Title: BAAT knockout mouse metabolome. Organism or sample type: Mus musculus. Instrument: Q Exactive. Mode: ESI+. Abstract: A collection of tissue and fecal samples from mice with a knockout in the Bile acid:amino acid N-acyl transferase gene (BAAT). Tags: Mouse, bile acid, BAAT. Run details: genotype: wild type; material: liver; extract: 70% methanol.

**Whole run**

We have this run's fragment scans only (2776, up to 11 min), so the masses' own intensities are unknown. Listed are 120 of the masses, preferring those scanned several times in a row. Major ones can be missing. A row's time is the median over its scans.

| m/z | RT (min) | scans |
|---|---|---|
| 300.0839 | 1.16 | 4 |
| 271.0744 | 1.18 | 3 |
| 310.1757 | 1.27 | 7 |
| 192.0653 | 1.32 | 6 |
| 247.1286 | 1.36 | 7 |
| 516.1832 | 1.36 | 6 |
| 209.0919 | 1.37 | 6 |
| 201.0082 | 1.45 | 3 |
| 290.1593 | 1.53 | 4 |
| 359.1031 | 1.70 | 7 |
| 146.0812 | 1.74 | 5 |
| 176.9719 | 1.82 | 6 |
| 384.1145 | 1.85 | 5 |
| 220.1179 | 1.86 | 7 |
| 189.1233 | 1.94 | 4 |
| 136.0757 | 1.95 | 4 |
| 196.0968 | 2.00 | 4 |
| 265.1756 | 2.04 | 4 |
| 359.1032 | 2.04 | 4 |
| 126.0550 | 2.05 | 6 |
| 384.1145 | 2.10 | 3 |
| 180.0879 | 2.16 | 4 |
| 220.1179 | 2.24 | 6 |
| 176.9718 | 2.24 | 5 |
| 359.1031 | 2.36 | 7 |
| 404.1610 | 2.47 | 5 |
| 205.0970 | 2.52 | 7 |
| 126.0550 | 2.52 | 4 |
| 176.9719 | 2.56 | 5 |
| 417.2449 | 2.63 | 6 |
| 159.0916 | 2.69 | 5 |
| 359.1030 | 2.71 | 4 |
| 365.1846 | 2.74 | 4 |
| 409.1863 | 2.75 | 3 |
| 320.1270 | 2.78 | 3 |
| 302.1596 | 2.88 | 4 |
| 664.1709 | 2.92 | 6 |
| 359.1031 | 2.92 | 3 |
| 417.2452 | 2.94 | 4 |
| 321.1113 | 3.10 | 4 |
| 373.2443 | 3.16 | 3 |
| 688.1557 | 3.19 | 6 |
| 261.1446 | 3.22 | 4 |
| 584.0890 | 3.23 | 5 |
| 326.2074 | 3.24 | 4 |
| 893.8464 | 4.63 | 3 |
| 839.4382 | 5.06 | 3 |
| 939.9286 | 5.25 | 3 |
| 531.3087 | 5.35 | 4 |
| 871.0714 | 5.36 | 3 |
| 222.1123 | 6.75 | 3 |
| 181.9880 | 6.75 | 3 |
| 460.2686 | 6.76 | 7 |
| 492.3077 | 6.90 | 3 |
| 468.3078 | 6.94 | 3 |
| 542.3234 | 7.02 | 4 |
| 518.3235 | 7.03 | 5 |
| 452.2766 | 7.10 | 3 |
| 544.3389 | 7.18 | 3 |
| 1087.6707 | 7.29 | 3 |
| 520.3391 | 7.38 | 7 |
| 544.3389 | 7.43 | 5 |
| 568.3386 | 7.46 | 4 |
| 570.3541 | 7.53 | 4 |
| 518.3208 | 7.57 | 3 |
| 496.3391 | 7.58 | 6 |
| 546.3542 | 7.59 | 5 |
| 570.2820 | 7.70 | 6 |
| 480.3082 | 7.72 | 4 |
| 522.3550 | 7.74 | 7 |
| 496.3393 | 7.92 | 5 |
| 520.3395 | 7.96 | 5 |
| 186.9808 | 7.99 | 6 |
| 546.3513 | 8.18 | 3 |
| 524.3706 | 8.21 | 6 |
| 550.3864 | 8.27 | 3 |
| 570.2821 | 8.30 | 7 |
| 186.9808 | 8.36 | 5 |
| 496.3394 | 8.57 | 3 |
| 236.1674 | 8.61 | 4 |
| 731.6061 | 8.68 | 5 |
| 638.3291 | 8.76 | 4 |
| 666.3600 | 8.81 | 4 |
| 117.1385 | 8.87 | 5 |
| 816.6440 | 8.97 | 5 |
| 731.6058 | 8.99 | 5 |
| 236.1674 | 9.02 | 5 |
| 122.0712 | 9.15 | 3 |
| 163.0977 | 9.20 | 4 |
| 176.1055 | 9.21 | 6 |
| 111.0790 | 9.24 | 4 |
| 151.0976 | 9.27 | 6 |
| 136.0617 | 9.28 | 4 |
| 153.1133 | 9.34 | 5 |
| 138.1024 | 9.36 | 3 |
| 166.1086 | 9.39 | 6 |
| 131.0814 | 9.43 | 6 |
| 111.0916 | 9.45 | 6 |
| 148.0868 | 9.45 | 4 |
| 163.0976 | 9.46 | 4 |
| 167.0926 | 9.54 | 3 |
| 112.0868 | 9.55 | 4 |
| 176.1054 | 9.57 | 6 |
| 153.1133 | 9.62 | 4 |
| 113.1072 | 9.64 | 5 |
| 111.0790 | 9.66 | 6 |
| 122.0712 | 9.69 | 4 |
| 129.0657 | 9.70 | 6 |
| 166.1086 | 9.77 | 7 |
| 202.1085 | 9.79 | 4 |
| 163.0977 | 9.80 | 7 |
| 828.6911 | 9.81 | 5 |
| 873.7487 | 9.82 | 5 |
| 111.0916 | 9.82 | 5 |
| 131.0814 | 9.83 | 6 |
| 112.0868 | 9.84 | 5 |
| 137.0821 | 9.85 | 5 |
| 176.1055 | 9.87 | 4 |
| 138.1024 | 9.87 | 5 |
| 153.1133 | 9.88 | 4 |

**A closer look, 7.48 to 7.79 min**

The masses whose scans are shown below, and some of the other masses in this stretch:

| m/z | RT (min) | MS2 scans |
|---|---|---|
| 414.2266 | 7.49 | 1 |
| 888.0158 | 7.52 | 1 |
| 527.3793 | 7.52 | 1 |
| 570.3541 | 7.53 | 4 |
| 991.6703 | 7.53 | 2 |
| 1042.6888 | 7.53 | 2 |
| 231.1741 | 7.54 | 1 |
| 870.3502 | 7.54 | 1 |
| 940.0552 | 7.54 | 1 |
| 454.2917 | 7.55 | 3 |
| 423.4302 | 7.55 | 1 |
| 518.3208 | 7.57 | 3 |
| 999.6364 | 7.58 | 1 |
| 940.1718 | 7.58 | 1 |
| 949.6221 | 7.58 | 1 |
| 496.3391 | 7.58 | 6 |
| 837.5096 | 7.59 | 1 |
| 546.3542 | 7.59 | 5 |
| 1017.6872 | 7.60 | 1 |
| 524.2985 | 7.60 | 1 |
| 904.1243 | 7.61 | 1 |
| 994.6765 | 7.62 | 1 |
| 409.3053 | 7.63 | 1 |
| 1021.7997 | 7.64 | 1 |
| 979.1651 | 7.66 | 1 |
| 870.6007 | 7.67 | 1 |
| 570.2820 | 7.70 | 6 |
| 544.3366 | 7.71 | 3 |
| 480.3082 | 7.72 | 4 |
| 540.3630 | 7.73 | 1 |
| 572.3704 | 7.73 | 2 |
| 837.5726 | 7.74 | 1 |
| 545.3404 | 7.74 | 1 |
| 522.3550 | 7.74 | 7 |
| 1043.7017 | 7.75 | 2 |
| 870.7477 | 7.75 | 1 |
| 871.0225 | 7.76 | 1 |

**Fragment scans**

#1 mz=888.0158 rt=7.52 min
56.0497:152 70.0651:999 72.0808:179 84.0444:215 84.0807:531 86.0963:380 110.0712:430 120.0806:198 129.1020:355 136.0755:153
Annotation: Low-mass fragments fit 110.0712 C5H8N3+, 86.0963 C5H12N+, 84.0807 C5H10N+, 84.0444 C4H6NO+, 72.0808 C4H10N+, 70.0651 C4H8N+, 56.0497 C3H6N+.

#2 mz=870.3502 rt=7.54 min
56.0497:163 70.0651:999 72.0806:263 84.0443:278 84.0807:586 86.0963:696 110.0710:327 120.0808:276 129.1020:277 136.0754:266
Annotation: Low-mass fragments fit 110.0710 C5H8N3+, 86.0963 C5H12N+, 84.0807 C5H10N+, 84.0443 C4H6NO+, 72.0806 C4H10N+, 70.0651 C4H8N+, 56.0497 C3H6N+.

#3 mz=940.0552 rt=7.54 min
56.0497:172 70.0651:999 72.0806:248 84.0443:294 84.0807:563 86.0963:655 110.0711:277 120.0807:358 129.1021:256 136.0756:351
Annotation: Low-mass fragments fit 110.0711 C5H8N3+, 86.0963 C5H12N+, 84.0807 C5H10N+, 84.0443 C4H6NO+, 72.0806 C4H10N+, 70.0651 C4H8N+, 56.0497 C3H6N+.

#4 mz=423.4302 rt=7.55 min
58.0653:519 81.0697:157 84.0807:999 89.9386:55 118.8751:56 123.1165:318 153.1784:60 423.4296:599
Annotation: Likely N-(2,2,6,6-tetramethylpiperidin-4-yl)octadecanamide, CCCCCCCCCCCCCCCCCC(=O)NC1CC(C)(C)NC(C)(C)C1 or a close isomer (C27H54N2O, [M+H]+). Class: Fatty Acyls.
Peak formulas, by exact mass: 58.0653: C3H8N+ | 81.0697: C6H9+ | 84.0807: C5H10N+ | 123.1165: C9H15+ | 423.4296: C27H55N2O+ (precursor)

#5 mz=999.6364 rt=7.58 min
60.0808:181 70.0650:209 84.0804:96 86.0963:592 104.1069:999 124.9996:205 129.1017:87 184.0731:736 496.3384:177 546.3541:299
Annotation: Low-mass fragments fit 104.1069 C5H14NO+, 86.0963 C5H12N+, 84.0804 C5H10N+, 70.0650 C4H8N+, 60.0808 C3H10N+.

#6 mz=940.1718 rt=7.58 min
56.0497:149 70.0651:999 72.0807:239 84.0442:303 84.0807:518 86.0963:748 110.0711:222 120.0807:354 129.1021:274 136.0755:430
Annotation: Low-mass fragments fit 110.0711 C5H8N3+, 86.0963 C5H12N+, 84.0807 C5H10N+, 84.0442 C4H6NO+, 72.0807 C4H10N+, 70.0651 C4H8N+, 56.0497 C3H6N+.

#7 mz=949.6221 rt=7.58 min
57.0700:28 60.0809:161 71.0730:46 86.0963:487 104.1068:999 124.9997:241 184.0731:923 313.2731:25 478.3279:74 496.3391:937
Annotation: Low-mass fragments fit 104.1068 C5H14NO+, 86.0963 C5H12N+, 60.0809 C3H10N+.

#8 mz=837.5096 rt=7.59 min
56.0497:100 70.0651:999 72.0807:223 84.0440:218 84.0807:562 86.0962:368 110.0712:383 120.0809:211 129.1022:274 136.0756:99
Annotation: Low-mass fragments fit 110.0712 C5H8N3+, 86.0962 C5H12N+, 84.0807 C5H10N+, 84.0440 C4H6NO+, 72.0807 C4H10N+, 70.0651 C4H8N+, 56.0497 C3H6N+.

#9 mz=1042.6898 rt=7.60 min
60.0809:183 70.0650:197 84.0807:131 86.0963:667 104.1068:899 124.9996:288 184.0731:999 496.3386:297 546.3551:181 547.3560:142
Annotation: Low-mass fragments fit 104.1068 C5H14NO+, 86.0963 C5H12N+, 84.0807 C5H10N+, 70.0650 C4H8N+, 60.0809 C3H10N+.

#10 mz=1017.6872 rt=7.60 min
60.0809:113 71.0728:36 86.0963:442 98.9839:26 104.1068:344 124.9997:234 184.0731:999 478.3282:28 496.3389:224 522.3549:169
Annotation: Ion formula probably C48H104N2NaO14P2+. Another ion of the same compound would help confirm this.
Peak formulas, by exact mass: 60.0809: C3H10N+ | 86.0963: C5H12N+ | 104.1068: C5H14NO+

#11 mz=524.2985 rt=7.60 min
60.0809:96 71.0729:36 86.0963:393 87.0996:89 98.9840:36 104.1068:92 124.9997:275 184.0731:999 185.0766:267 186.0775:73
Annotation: A weak lead: PC 16:1;O, C24H46NO9P, [M+H]+.
Peak formulas, by exact mass: 60.0809: C3H10N+ | 86.0963: C5H12N+ | 104.1068: C5H14NO+ | 124.9997: C2H6O4P+ | 184.0731: C5H15NO4P+

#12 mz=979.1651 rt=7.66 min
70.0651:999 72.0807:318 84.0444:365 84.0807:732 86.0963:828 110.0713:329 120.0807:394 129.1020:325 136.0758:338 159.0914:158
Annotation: Low-mass fragments fit 159.0914 C10H11N2+, 110.0713 C5H8N3+, 86.0963 C5H12N+, 84.0807 C5H10N+, 84.0444 C4H6NO+, 72.0807 C4H10N+, 70.0651 C4H8N+.

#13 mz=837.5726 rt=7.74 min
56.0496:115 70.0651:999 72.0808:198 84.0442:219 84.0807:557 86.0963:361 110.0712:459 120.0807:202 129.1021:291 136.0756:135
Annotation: Ion formula probably C48H77N4O8+. Another ion of the same compound would help confirm this.
Peak formulas, by exact mass: 56.0496: C3H6N+ | 70.0651: C4H8N+ | 72.0808: C4H10N+ | 84.0442: C4H6NO+ | 84.0807: C5H10N+ | 86.0963: C5H12N+ | 110.0712: C5H8N3+

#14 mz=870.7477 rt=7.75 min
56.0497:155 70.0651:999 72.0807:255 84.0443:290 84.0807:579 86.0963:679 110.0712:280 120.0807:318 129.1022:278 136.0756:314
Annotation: Low-mass fragments fit 110.0712 C5H8N3+, 86.0963 C5H12N+, 84.0807 C5H10N+, 84.0443 C4H6NO+, 72.0807 C4H10N+, 70.0651 C4H8N+, 56.0497 C3H6N+.

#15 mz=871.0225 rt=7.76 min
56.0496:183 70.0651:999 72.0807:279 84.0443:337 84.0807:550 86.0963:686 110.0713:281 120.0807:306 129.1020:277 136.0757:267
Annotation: Low-mass fragments fit 110.0713 C5H8N3+, 86.0963 C5H12N+, 84.0807 C5H10N+, 84.0443 C4H6NO+, 72.0807 C4H10N+, 70.0651 C4H8N+, 56.0496 C3H6N+.

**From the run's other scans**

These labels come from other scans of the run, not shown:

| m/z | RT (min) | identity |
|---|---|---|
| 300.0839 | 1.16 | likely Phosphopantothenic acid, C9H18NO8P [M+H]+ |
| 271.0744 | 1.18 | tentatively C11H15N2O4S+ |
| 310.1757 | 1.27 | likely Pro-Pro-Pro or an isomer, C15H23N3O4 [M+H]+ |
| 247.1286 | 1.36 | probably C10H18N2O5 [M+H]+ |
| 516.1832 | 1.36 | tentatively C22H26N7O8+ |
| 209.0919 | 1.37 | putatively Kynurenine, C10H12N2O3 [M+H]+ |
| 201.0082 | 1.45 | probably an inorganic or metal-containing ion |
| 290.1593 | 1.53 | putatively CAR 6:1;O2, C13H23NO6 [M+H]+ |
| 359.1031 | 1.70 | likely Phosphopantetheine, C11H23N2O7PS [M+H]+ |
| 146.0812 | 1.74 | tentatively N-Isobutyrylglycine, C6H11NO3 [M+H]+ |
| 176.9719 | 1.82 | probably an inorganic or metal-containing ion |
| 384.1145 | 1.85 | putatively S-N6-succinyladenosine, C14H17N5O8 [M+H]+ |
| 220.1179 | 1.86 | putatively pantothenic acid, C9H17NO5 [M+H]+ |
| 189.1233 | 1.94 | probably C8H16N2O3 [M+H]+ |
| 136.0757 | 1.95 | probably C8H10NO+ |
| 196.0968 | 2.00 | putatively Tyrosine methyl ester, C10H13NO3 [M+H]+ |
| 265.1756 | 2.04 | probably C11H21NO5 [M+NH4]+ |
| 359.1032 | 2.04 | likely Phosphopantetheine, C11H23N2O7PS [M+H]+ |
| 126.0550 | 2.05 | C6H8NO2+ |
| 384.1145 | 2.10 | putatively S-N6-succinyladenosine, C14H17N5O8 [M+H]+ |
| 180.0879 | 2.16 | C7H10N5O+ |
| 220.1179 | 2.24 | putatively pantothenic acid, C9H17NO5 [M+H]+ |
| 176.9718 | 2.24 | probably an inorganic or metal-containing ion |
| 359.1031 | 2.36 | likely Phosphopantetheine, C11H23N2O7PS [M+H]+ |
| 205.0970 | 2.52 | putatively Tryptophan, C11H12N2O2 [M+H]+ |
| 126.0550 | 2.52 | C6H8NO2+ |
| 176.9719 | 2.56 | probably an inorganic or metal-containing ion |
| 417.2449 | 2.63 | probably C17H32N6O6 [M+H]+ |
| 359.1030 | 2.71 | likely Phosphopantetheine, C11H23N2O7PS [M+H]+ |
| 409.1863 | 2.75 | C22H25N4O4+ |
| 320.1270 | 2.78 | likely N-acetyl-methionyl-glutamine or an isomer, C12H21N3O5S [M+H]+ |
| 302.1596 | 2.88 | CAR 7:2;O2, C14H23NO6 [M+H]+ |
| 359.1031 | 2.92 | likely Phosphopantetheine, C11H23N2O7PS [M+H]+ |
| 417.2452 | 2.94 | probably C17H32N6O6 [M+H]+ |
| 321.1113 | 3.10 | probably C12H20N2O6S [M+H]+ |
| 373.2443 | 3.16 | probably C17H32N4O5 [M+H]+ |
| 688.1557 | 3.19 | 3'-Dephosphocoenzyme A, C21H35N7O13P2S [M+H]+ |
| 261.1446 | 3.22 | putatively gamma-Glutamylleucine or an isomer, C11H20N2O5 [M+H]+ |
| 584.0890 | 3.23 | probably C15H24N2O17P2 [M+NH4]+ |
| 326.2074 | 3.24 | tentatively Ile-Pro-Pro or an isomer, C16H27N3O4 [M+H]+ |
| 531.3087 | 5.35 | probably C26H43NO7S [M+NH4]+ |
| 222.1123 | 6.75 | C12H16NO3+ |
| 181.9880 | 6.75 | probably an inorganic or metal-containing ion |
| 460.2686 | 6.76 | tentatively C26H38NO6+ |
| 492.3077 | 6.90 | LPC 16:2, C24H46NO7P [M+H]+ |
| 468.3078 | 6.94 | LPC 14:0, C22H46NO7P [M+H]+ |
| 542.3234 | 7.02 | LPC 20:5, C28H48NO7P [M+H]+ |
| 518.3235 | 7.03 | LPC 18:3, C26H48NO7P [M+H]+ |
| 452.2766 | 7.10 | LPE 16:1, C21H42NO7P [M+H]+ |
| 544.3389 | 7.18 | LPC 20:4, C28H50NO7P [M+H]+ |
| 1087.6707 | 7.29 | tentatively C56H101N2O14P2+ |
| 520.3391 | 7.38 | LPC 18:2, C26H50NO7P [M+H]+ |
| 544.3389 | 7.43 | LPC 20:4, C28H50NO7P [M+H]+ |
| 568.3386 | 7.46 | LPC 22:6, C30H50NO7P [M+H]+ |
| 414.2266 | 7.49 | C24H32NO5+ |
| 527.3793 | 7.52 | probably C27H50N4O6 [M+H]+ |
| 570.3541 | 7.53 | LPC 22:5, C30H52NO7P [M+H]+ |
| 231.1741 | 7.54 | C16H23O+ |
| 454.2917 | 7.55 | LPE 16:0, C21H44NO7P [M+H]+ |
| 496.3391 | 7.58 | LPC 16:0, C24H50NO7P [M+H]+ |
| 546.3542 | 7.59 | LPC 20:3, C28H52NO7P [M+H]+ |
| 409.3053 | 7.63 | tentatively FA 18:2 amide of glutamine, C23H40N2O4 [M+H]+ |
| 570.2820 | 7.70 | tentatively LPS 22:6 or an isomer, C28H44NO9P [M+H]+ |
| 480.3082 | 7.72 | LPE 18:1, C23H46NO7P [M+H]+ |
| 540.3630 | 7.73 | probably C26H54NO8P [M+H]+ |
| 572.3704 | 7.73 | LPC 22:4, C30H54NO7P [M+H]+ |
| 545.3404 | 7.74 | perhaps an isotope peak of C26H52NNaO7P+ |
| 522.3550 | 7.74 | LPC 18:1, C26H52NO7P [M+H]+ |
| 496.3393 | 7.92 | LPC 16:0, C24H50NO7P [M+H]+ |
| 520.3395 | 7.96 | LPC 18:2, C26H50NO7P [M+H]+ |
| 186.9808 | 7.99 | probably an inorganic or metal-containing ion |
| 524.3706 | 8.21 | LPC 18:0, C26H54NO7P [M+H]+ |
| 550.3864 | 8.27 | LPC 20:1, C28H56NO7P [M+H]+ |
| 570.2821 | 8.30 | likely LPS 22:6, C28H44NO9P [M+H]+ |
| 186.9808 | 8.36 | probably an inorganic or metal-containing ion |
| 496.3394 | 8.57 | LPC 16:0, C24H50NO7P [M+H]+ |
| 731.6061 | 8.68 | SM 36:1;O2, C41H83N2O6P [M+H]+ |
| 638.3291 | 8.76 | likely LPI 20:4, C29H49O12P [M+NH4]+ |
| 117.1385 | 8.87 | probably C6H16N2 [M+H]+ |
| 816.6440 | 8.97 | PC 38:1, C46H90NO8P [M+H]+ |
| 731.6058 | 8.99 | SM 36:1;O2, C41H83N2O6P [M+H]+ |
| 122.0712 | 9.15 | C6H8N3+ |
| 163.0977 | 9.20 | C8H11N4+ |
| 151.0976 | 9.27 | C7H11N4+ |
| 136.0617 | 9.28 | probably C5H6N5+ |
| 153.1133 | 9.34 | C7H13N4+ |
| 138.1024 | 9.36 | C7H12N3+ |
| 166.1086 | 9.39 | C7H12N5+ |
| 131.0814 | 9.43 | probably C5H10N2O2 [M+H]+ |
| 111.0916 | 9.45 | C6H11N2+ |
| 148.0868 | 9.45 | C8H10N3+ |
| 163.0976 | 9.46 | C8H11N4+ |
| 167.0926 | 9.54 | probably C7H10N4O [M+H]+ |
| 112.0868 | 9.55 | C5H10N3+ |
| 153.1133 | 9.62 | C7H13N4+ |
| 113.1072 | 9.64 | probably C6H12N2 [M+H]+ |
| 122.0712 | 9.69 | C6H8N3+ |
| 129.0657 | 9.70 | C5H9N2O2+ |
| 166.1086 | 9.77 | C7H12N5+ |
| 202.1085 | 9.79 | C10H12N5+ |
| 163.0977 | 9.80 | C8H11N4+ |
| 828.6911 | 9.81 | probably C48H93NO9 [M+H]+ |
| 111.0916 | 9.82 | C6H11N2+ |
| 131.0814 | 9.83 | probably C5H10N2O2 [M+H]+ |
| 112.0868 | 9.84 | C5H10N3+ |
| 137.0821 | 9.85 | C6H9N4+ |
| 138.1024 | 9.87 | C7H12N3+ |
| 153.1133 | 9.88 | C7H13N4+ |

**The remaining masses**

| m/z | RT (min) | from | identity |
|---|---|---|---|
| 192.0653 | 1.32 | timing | probably [M+H-NH3]+ of the molecule that gives 209.0919 (putatively Kynurenine) |
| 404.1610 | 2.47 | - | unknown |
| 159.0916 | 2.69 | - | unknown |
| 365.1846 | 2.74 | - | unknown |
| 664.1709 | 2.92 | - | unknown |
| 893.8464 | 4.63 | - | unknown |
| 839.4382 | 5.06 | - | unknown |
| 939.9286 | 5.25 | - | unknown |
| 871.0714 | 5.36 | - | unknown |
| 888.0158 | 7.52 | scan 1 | unknown |
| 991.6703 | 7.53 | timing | probably [2M+H]+ of the molecule that gives 496.3391 (LPC 16:0) |
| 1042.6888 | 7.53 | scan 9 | unknown |
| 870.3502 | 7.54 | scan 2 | unknown |
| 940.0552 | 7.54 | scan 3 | unknown |
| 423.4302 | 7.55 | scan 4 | likely N-(2,2,6,6-tetramethylpiperidin-4-yl)octadecanamide or an isomer, C27H54N2O [M+H]+, usually a lab contaminant |
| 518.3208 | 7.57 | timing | probably [M+Na]+ of the molecule that gives 496.3391 (LPC 16:0) |
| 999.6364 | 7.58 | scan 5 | unknown |
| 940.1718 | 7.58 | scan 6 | unknown |
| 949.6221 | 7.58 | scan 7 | unknown |
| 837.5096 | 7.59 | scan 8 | unknown |
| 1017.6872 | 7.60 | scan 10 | tentatively C48H104N2NaO14P2+ |
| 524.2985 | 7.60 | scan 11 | tentatively PC 16:1;O, C24H46NO9P [M+H]+ |
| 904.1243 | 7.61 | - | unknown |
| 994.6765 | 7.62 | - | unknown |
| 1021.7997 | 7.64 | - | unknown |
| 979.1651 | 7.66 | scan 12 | unknown |
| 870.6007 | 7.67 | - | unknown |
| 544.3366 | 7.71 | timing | probably [M+Na]+ of the molecule that gives 522.3550 (LPC 18:1) |
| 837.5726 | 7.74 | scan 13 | tentatively C48H77N4O8+ |
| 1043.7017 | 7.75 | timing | probably [2M+H]+ of the molecule that gives 522.3550 (LPC 18:1) |
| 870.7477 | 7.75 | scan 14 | unknown |
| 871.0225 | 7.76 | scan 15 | unknown |
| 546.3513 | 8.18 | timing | probably [M+Na]+ of the molecule that gives 524.3706 (LPC 18:0) |
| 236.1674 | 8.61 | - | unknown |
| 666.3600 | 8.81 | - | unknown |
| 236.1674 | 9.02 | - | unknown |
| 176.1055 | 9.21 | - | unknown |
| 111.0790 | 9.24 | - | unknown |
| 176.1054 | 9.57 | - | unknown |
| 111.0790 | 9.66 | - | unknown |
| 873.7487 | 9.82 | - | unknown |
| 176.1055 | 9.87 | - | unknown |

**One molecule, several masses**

- At 1.37 min, 2 masses probably come from one molecule, putatively Kynurenine (C10H12N2O3): 209.0919 [M+H]+ and 192.0653 [M+H-NH3]+.
- At 7.58 min, 3 masses probably come from one molecule, LPC 16:0 (C24H50NO7P): 496.3391 [M+H]+, 518.3208 [M+Na]+ and 991.6703 [2M+H]+.
- At 7.74 min, 3 masses probably come from one molecule, LPC 18:1 (C26H52NO7P): 522.3550 [M+H]+, 544.3366 [M+Na]+ and 1043.7017 [2M+H]+.
- At 8.21 min, 2 masses probably come from one molecule, LPC 18:0 (C26H54NO7P): 524.3706 [M+H]+ and 546.3513 [M+Na]+.